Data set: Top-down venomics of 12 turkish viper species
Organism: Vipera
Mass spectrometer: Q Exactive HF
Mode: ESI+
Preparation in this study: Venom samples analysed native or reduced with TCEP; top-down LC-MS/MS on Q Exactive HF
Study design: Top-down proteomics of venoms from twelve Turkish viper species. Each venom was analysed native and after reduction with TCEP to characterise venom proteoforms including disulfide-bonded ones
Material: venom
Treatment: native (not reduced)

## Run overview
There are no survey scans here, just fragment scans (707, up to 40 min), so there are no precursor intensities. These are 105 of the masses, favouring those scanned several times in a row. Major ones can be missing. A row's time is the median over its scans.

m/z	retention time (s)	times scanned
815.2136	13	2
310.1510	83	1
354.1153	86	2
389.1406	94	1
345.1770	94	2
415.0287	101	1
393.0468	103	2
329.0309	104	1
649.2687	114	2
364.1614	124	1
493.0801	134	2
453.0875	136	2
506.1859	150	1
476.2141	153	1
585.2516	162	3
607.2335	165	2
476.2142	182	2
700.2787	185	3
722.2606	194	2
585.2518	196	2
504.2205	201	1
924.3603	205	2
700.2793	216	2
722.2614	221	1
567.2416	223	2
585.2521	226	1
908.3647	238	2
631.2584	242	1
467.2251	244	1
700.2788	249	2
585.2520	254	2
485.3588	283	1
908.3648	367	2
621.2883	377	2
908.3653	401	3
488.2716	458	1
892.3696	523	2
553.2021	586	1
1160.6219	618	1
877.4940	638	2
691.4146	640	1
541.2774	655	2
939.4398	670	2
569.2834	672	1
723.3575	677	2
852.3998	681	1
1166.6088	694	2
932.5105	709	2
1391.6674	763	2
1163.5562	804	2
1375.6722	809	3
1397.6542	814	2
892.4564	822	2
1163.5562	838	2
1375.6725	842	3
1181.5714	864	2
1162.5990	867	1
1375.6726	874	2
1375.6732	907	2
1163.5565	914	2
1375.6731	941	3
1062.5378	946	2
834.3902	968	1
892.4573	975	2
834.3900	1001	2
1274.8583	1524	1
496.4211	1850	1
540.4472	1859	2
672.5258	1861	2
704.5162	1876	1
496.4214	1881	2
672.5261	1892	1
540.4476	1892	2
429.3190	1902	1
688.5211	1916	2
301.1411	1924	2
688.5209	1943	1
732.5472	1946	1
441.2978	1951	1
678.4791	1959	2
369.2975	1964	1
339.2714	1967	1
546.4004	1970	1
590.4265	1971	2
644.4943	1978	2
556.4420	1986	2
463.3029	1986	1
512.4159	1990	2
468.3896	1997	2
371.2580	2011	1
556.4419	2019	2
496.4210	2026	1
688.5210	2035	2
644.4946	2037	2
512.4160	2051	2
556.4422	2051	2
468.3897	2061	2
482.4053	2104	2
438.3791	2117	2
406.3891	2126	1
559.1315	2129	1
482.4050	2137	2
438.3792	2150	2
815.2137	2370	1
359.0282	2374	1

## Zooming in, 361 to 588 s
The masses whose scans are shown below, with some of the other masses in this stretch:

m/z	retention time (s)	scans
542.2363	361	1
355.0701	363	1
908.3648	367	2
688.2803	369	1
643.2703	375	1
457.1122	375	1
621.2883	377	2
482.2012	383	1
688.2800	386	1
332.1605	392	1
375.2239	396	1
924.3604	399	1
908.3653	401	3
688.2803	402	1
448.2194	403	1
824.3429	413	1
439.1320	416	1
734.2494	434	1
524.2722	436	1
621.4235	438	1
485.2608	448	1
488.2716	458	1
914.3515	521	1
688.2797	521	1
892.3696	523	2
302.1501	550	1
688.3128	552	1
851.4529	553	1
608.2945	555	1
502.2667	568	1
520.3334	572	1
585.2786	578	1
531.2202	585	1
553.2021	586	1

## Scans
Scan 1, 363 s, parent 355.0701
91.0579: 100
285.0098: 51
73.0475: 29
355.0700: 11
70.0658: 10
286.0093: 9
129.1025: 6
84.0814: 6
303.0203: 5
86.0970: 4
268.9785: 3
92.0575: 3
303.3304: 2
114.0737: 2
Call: Likely siloxane background ion. (p = 0.95)

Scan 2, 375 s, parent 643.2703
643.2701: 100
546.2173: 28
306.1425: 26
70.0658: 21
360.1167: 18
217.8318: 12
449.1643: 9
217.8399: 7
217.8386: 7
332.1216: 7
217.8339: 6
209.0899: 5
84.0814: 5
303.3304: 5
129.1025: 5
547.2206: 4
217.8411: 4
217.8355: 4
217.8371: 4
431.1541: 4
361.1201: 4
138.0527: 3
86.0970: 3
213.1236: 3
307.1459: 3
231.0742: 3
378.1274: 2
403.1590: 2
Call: C28H40N6NaO10+; most likely C28H40N6O10 as [M+Na]+. No structure assigned. (p = 0.92). Class: Polypeptides. Another ion of the same compound would help confirm this.
Annotated peaks: 643.2701 = C28H40N6NaO10+ (precursor); 546.2173 = C23H33N5NaO9+ loss of C5H7NO; 332.1216 = C11H18N5O7+; 213.1236 = C10H17N2O3+; 209.0899 = C8H14N2NaO3+; 138.0527 = C5H9NNaO2+; 129.1025 = C6H13N2O+; 86.0970 = C5H12N+; 84.0814 = C5H10N+; 70.0658 = C4H8N+

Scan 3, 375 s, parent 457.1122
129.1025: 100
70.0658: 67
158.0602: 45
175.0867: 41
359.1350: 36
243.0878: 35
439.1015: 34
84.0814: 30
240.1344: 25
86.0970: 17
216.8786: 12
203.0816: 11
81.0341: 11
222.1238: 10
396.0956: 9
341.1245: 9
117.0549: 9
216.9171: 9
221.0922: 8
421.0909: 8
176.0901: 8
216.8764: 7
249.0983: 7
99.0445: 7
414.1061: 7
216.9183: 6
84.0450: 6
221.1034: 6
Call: [M+H]+ of C17H21N4O9P; best candidate, uncertain: flavin mononucleotide, Cc1cc2nc3c(O)nc(=O)nc-3n(CC(O)C(O)C(O)COP(=O)(O)O)c2cc1C. (p = 0.63). Class: Pteridines and derivatives.
Ranked candidates for C17H21N4O9P [M+H]+: flavin mononucleotide, Cc1cc2nc3c(O)nc(=O)nc-3n(CC(O)C(O)C(O)COP(=O)(O)O)c2cc1C 0.63; Cc1cc2nc3c(=O)[nH]c(=O)nc-3n(CC(O)C(OP(=O)(O)O)C(O)CO)c2cc1C 0.09; Cc1ccc2c(nc3c(=O)[nH]c(=O)nc-3n2CC(O)C(O)C(O)COP(=O)(O)O)c1C 0.08; Cc1cc2nc3c(=O)[nH]c(=O)nc-3n(CC(O)C(O)C(CO)OP(=O)(O)O)c2cc1C 0.07; Cc1cc2nc3c(=O)n(P(=O)(O)O)c(=O)nc-3n(CC(O)C(O)C(O)CO)c2cc1C 0.04; none of these 0.09
Annotated peaks: 439.1015 = C17H20N4O8P+ loss of H2O; 421.0909 = C17H18N4O7P+ loss of 2 H2O; 396.0956 = C16H19N3O7P+ loss of CH3NO2; 359.1350 = C17H19N4O5+ loss of H3PO4; 240.1344 = C11H18N3O3+; 222.1238 = C11H16N3O2+; 221.0922 = C11H13N2O3+; 203.0816 = C11H11N2O2+; 175.0867 = C10H11N2O+; 158.0602 = C10H8NO+; 129.1025 = C6H13N2O+; 117.0549 = C5H9O3+; 99.0445 = C5H7O2+; 86.0970 = C5H12N+; 84.0814 = C5H10N+; 84.0450 = C4H6NO+; 81.0341 = C5H5O+; 70.0658 = C4H8N+

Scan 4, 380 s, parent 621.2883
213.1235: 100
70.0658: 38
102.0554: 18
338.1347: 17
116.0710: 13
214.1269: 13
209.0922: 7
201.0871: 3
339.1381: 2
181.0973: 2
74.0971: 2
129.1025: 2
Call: Elutes with scan 2, and the two masses fit one molecule, C28H40N6O10, as [M+Na]+ there and [M+H]+ here. That would make the ion C28H41N6O10+.
Ranked candidates for C28H40N6O10 [M+H]+: CC(NC(=O)C(CCC(=O)O)NC(=O)C1CCCN1C(=O)C1CCC(=O)N1)C(=O)N1CCCC1C(=O)N1CCCC1C(=O)O (in silico) 0.16; none of these 0.84
Annotated peaks: 213.1235 = C10H17N2O3+; 209.0922 = C10H13N2O3+; 116.0710 = C5H10NO2+; 102.0554 = C4H8NO2+; 70.0658 = C4H8N+

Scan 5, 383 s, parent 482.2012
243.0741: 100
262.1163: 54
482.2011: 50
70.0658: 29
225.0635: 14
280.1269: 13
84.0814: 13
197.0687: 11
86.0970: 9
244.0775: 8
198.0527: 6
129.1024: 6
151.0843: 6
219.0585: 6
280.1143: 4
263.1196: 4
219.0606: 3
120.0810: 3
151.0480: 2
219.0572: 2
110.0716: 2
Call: C22H29N5NaO6+; most likely C22H29N5O6 as [M+Na]+. No structure assigned. (p = 0.94). Class: Carboxylic acids and derivatives.
Ranked candidates for C22H29N5O6 [M+Na]+: NCCCCC(NC(=O)C1CCC(=O)N1)C(=O)NC(Cc1c[nH]c2ccc(O)cc12)C(=O)O (in silico) 0.22; none of these 0.78
Annotated peaks: 482.2011 = C22H29N5NaO6+ (precursor); 198.0527 = C10H9NNaO2+; 197.0687 = C10H10N2NaO+; 151.0843 = C6H12N2NaO+; 129.1024 = C6H13N2O+; 86.0970 = C5H12N+; 84.0814 = C5H10N+; 70.0658 = C4H8N+

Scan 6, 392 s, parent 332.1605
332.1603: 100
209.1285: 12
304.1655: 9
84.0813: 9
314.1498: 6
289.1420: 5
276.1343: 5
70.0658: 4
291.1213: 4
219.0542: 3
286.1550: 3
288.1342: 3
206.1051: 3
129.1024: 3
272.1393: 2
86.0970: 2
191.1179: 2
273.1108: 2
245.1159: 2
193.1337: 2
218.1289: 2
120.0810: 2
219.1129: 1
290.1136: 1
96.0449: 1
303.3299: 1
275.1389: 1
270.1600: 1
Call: C17H22N3O4+; most likely C17H21N3O4 as [M+H]+. No structure assigned. (p = 0.75).
Annotated peaks: 332.1603 = C17H22N3O4+ (precursor); 290.1136 = C14H16N3O4+ loss of C3H6; 276.1343 = C14H18N3O3+ loss of C3H4O; 245.1159 = C13H15N3O2+•; 219.1129 = C12H15N2O2+; 219.0542 = C11H9NO4+•; 218.1289 = C12H16N3O+; 209.1285 = C11H17N2O2+; 206.1051 = C11H14N2O2+•; 193.1337 = C11H17N2O+; 191.1179 = C11H15N2O+; 129.1024 = C6H13N2O+; 120.0810 = C8H10N+; 96.0449 = C5H6NO+; 86.0970 = C5H12N+; 84.0813 = C5H10N+; 70.0658 = C4H8N+

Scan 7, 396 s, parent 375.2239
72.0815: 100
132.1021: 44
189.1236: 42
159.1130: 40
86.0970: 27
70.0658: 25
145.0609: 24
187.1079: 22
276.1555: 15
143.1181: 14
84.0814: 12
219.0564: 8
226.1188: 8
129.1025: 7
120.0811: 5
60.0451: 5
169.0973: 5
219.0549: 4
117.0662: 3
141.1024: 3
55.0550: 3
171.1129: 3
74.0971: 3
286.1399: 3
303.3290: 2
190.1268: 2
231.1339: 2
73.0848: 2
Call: C16H31N4O6+; most likely C16H30N4O6 as [M+H]+. No structure assigned. (p = 0.95).
Annotated peaks: 276.1555 = C11H22N3O5+ loss of C5H9NO; 226.1188 = C10H16N3O3+; 189.1236 = C8H17N2O3+; 187.1079 = C8H15N2O3+; 169.0973 = C8H13N2O2+; 159.1130 = C7H15N2O2+; 145.0609 = C5H9N2O3+; 143.1181 = C7H15N2O+; 132.1021 = C6H14NO2+; 129.1025 = C6H13N2O+; 120.0811 = C8H10N+; 86.0970 = C5H12N+; 84.0814 = C5H10N+; 72.0815 = C4H10N+; 70.0658 = C4H8N+; 60.0451 = C2H6NO+

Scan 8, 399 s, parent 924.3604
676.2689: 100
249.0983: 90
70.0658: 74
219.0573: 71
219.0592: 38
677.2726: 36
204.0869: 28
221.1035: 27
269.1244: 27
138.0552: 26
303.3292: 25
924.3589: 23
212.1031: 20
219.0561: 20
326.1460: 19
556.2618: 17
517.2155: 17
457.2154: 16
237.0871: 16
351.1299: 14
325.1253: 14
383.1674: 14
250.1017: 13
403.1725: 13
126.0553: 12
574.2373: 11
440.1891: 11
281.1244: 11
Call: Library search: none. Formula: undetermined. Fragments with one fitting formula: 138.0552 C7H8NO2+, 126.0553 C6H8NO2+, 70.0658 C4H8N+.

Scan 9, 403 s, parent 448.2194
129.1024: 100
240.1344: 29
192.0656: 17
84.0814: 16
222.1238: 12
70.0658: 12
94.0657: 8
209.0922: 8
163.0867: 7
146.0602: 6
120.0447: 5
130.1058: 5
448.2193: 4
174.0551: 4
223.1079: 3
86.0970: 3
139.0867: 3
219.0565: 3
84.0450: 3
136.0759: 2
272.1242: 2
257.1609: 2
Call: C21H30N5O6+; most likely C21H29N5O6 as [M+H]+. No structure assigned. (p = 0.95).
Ranked candidates for C21H29N5O6 [M+H]+: NCCCCC(NC(=O)C1CCC(=O)N1)C(=O)NC(CC(=O)c1ccccc1N)C(=O)O (in silico) 0.16; none of these 0.84
Annotated peaks: 448.2193 = C21H30N5O6+ (precursor); 240.1344 = C11H18N3O3+; 222.1238 = C11H16N3O2+; 209.0922 = C10H13N2O3+; 192.0656 = C10H10NO3+; 163.0867 = C9H11N2O+; 146.0602 = C9H8NO+; 129.1024 = C6H13N2O+; 120.0447 = C7H6NO+; 94.0657 = C6H8N+; 84.0814 = C5H10N+; 70.0658 = C4H8N+

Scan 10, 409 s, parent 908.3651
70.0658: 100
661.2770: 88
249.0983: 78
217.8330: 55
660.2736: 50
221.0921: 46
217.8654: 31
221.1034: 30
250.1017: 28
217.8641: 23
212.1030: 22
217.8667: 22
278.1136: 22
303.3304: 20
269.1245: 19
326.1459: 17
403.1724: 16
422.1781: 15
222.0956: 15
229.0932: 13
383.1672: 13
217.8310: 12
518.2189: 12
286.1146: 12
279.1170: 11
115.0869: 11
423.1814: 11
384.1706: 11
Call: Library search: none. Formula: undetermined. Fragments with one fitting formula: 115.0869 C5H11N2O+, 70.0658 C4H8N+.

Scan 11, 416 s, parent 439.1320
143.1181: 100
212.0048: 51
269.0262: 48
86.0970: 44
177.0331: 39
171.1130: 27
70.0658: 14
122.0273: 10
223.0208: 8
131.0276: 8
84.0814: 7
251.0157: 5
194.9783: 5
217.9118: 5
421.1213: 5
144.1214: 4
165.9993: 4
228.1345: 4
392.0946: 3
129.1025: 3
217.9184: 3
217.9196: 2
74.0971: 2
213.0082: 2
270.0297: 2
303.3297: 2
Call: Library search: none. Formula candidates: C15H27N4O7S2+ 0.19. Fragments with one fitting formula: 171.1130 C8H15N2O2+, 143.1181 C7H15N2O+, 86.0970 C5H12N+, 84.0814 C5H10N+, 70.0658 C4H8N+.

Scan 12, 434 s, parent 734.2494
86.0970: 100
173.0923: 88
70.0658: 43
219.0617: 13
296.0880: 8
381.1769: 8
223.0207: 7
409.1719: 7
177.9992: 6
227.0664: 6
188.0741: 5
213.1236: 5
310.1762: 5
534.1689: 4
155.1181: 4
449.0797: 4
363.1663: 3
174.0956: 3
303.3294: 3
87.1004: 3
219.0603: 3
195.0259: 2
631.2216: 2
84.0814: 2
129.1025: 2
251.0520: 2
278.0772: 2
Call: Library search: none. Formula: undetermined. Fragments with one fitting formula: 173.0923 C7H13N2O3+, 86.0970 C5H12N+, 70.0658 C4H8N+.

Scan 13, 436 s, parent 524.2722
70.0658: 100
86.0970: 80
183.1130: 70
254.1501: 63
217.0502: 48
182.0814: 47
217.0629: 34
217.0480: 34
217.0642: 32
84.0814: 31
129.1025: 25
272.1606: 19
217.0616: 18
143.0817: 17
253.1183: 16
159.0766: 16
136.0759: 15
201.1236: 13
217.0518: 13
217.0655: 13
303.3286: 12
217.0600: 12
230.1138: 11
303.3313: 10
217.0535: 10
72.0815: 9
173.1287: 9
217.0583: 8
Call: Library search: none. Formula: undetermined. Fragments with one fitting formula: 173.1287 C8H17N2O2+, 159.0766 C6H11N2O3+, 143.0817 C6H11N2O2+, 136.0759 C8H10NO+, 129.1025 C6H13N2O+, 86.0970 C5H12N+, 84.0814 C5H10N+, 72.0815 C4H10N+, 70.0658 C4H8N+.

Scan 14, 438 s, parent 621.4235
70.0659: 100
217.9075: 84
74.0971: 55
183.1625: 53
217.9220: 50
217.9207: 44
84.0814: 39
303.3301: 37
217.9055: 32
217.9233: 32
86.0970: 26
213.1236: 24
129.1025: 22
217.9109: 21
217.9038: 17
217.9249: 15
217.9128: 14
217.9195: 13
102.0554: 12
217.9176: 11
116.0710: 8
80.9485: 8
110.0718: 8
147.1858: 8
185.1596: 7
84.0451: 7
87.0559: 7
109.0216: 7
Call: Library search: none. Formula: undetermined. Fragments with one fitting formula: 129.1025 C6H13N2O+, 116.0710 C5H10NO2+, 110.0718 C5H8N3+, 102.0554 C4H8NO2+, 87.0559 C3H7N2O+, 86.0970 C5H12N+, 84.0814 C5H10N+, 84.0451 C4H6NO+, 74.0971 C4H12N+, 70.0659 C4H8N+.

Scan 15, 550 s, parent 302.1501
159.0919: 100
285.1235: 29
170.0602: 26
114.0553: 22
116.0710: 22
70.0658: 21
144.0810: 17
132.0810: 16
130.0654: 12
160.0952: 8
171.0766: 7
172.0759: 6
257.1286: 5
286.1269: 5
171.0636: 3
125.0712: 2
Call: [M+H]+ of C16H19N3O3. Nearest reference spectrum trp-pro, C(=O)(O)C1CCCN1C(=O)C(N)Cc1c[nH]c2ccccc12; the fit is partial, so an isomer is as likely.
Annotated peaks: 285.1235 = C16H17N2O3+ loss of NH3; 257.1286 = C15H17N2O2+ loss of CH3NO; 170.0602 = C11H8NO+; 159.0919 = C10H11N2+; 144.0810 = C10H10N+; 132.0810 = C9H10N+

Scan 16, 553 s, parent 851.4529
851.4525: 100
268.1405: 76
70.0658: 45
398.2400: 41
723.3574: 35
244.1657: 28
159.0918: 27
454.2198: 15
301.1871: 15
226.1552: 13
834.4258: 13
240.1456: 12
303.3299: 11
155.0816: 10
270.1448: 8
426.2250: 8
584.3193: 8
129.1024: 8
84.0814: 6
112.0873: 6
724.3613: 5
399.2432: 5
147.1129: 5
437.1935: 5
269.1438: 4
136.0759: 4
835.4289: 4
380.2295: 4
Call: C40H59N12O9+; most likely C40H58N12O9 as [M+H]+. No structure assigned. (p = 0.98). Class: Polypeptides.
Ranked candidates for C40H58N12O9 [M+H]+: N=C(N)NCCCC(NC(=O)C1CCC(=O)N1)C(=O)NC(Cc1c[nH]c2ccccc12)C(=O)N1CCCC1C(=O)NCC(=O)N1CCCC1C(=O)NC(CCCCN)C(=O)O (in silico) 0.16; none of these 0.84
Annotated peaks: 851.4525 = C40H59N12O9+ (precursor); 834.4258 = C40H56N11O9+ loss of NH3; 723.3574 = C34H47N10O8+; 244.1657 = C11H22N3O3+; 226.1552 = C11H20N3O2+; 159.0918 = C10H11N2+; 155.0816 = C7H11N2O2+; 147.1129 = C6H15N2O2+; 136.0759 = C8H10NO+; 129.1024 = C6H13N2O+; 112.0873 = C5H10N3+; 84.0814 = C5H10N+; 70.0658 = C4H8N+

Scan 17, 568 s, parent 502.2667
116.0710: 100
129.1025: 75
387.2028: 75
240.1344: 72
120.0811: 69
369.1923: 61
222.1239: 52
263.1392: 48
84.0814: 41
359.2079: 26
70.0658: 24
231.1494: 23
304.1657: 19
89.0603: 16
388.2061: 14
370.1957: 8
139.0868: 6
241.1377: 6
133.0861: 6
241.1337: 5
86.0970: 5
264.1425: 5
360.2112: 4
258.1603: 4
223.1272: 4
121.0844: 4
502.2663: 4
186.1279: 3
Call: C25H36N5O6+; most likely C25H35N5O6 as [M+H]+. No structure assigned. (p = 0.94).
Ranked candidates for C25H35N5O6 [M+H]+: NCCCCC(NC(=O)C1CCC(=O)N1)C(=O)NC(Cc1ccccc1)C(=O)N1CCCC1C(=O)O (in silico) 0.20; none of these 0.80
Annotated peaks: 502.2663 = C25H36N5O6+ (precursor); 387.2028 = C20H27N4O4+; 369.1923 = C20H25N4O3+; 359.2079 = C19H27N4O3+; 304.1657 = C16H22N3O3+; 263.1392 = C14H19N2O3+; 241.1337 = C15H17N2O+; 240.1344 = C11H18N3O3+; 231.1494 = C14H19N2O+; 222.1239 = C11H16N3O2+; 139.0868 = C7H11N2O+; 129.1025 = C6H13N2O+; 120.0811 = C8H10N+; 116.0710 = C5H10NO2+; 86.0970 = C5H12N+; 84.0814 = C5H10N+; 70.0658 = C4H8N+

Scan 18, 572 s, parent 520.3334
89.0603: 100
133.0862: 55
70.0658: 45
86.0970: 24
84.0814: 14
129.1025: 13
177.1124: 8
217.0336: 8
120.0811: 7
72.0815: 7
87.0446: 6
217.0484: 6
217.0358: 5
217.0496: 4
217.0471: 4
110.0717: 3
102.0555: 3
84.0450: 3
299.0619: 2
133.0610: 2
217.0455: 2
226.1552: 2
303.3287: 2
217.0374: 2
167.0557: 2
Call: Best ion formula, uncertain: C22H50NO12+. (p = 0.81). Class: Organooxygen compounds.
Annotated peaks: 217.0496 = C12H9O4+; 217.0358 = C8H9O7+; 177.1124 = C8H17O4+; 133.0862 = C6H13O3+; 89.0603 = C4H9O2+; 87.0446 = C4H7O2+

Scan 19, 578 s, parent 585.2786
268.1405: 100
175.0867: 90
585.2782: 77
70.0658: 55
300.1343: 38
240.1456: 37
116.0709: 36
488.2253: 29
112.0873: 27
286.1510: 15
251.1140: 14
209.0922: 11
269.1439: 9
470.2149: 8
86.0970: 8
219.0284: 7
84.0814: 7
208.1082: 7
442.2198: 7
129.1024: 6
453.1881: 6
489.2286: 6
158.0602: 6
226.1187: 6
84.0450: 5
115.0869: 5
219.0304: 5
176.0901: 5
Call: C27H37N8O7+; most likely C27H36N8O7 as [M+H]+. No structure assigned. (p = 0.96). Class: Polypeptides.
Ranked candidates for C27H36N8O7 [M+H]+: N=C(N)NCCCC(NC(=O)C1CCC(=O)N1)C(=O)NC(Cc1c[nH]c2ccc(O)cc12)C(=O)N1CCCC1C(=O)O (in silico) 0.21; none of these 0.79
Annotated peaks: 585.2782 = C27H37N8O7+ (precursor); 488.2253 = C22H30N7O6+ loss of C5H7NO; 470.2149 = C22H28N7O5+; 442.2198 = C21H28N7O4+; 226.1187 = C10H16N3O3+; 209.0922 = C10H13N2O3+; 208.1082 = C10H14N3O2+; 175.0867 = C10H11N2O+; 158.0602 = C10H8NO+; 129.1024 = C6H13N2O+; 116.0709 = C5H10NO2+; 115.0869 = C5H11N2O+; 112.0873 = C5H10N3+; 86.0970 = C5H12N+; 84.0814 = C5H10N+; 84.0450 = C4H6NO+; 70.0658 = C4H8N+

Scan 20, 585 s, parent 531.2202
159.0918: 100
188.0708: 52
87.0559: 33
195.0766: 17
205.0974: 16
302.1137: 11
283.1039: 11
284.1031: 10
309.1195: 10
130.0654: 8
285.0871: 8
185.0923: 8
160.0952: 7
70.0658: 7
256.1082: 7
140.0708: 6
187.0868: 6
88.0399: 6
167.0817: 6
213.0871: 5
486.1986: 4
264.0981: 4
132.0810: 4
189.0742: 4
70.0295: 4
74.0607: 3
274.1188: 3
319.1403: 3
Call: C24H31N6O8+; most likely C24H30N6O8 as [M+H]+. No structure assigned. (p = 0.99).
Ranked candidates for C24H30N6O8 [M+H]+: CC(O)C(NC(=O)C1CCC(=O)N1)C(=O)NC(CC(N)=O)C(=O)NC(Cc1c[nH]c2ccccc12)C(=O)O (in silico) 0.17; none of these 0.83
Annotated peaks: 486.1986 = C23H28N5O7+ loss of CH3NO; 309.1195 = C13H17N4O5+; 285.0871 = C15H13N2O4+; 284.1031 = C15H14N3O3+; 283.1039 = C11H15N4O5+; 264.0981 = C12H14N3O4+; 256.1082 = C14H14N3O2+; 213.0871 = C9H13N2O4+; 205.0974 = C11H13N2O2+; 195.0766 = C9H11N2O3+; 188.0708 = C11H10NO2+; 187.0868 = C11H11N2O+; 185.0923 = C8H13N2O3+; 167.0817 = C8H11N2O2+; 159.0918 = C10H11N2+; 140.0708 = C7H10NO2+; 130.0654 = C9H8N+; 88.0399 = C3H6NO2+; 87.0559 = C3H7N2O+; 70.0658 = C4H8N+

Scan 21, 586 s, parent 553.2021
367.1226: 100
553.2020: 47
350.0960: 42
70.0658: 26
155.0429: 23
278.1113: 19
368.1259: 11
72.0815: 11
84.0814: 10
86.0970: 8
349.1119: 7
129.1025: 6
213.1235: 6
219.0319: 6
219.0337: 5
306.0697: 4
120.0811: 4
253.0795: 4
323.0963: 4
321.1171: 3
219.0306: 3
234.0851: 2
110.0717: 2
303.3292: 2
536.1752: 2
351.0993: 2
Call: Comes out with scan 20, and the two masses fit one molecule, C24H30N6O8, as [M+H]+ there and [M+Na]+ here. That would make the ion C24H30N6NaO8+.
Annotated peaks: 553.2020 = C24H30N6NaO8+ (precursor); 367.1226 = C13H20N4NaO7+; 306.0697 = C8H12N5O8+; 213.1235 = C10H17N2O3+; 155.0429 = C4H8N2NaO3+; 129.1025 = C6H13N2O+; 86.0970 = C5H12N+; 84.0814 = C5H10N+; 72.0815 = C4H10N+; 70.0658 = C4H8N+

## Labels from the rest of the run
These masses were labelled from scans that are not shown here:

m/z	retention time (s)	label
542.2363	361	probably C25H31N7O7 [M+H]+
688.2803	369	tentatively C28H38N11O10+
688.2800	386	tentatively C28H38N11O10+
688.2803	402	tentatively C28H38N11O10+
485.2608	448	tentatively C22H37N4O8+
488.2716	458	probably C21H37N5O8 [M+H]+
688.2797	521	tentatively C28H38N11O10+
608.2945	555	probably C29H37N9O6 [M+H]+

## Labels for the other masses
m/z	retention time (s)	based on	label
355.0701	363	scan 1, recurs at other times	probably a siloxane background ion (perhaps background, or a peak's tail)
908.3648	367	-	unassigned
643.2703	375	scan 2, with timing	probably [M+Na]+ of the molecule that gives 621.2883 (C28H40N6O10)
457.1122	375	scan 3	tentatively flavin mononucleotide, C17H21N4O9P [M+H]+
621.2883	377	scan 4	probably C28H40N6O10 [M+H]+
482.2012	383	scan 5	probably C22H29N5O6 [M+Na]+
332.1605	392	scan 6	probably C17H21N3O4 [M+H]+
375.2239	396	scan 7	probably C16H30N4O6 [M+H]+
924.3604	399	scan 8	unassigned
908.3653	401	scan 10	unassigned
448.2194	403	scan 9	probably C21H29N5O6 [M+H]+
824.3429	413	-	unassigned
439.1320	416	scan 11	unassigned
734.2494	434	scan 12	unassigned
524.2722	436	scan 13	unassigned
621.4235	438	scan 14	unassigned
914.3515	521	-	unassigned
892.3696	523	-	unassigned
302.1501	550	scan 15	tentatively trp-pro or an isomer, C16H19N3O3 [M+H]+
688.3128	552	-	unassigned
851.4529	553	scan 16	probably C40H58N12O9 [M+H]+
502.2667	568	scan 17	probably C25H35N5O6 [M+H]+
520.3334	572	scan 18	tentatively C22H50NO12+
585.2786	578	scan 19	probably C27H36N8O7 [M+H]+
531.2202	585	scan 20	probably C24H30N6O8 [M+H]+
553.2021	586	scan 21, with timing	probably [M+Na]+ of the molecule that gives 531.2202 (C24H30N6O8)

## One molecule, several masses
- At 377 s, 2 masses probably come from one molecule, C28H40N6O10: 621.2883 [M+H]+ and 643.2703 [M+Na]+.
- At 585 s, 2 masses probably come from one molecule, C24H30N6O8: 531.2202 [M+H]+ and 553.2021 [M+Na]+.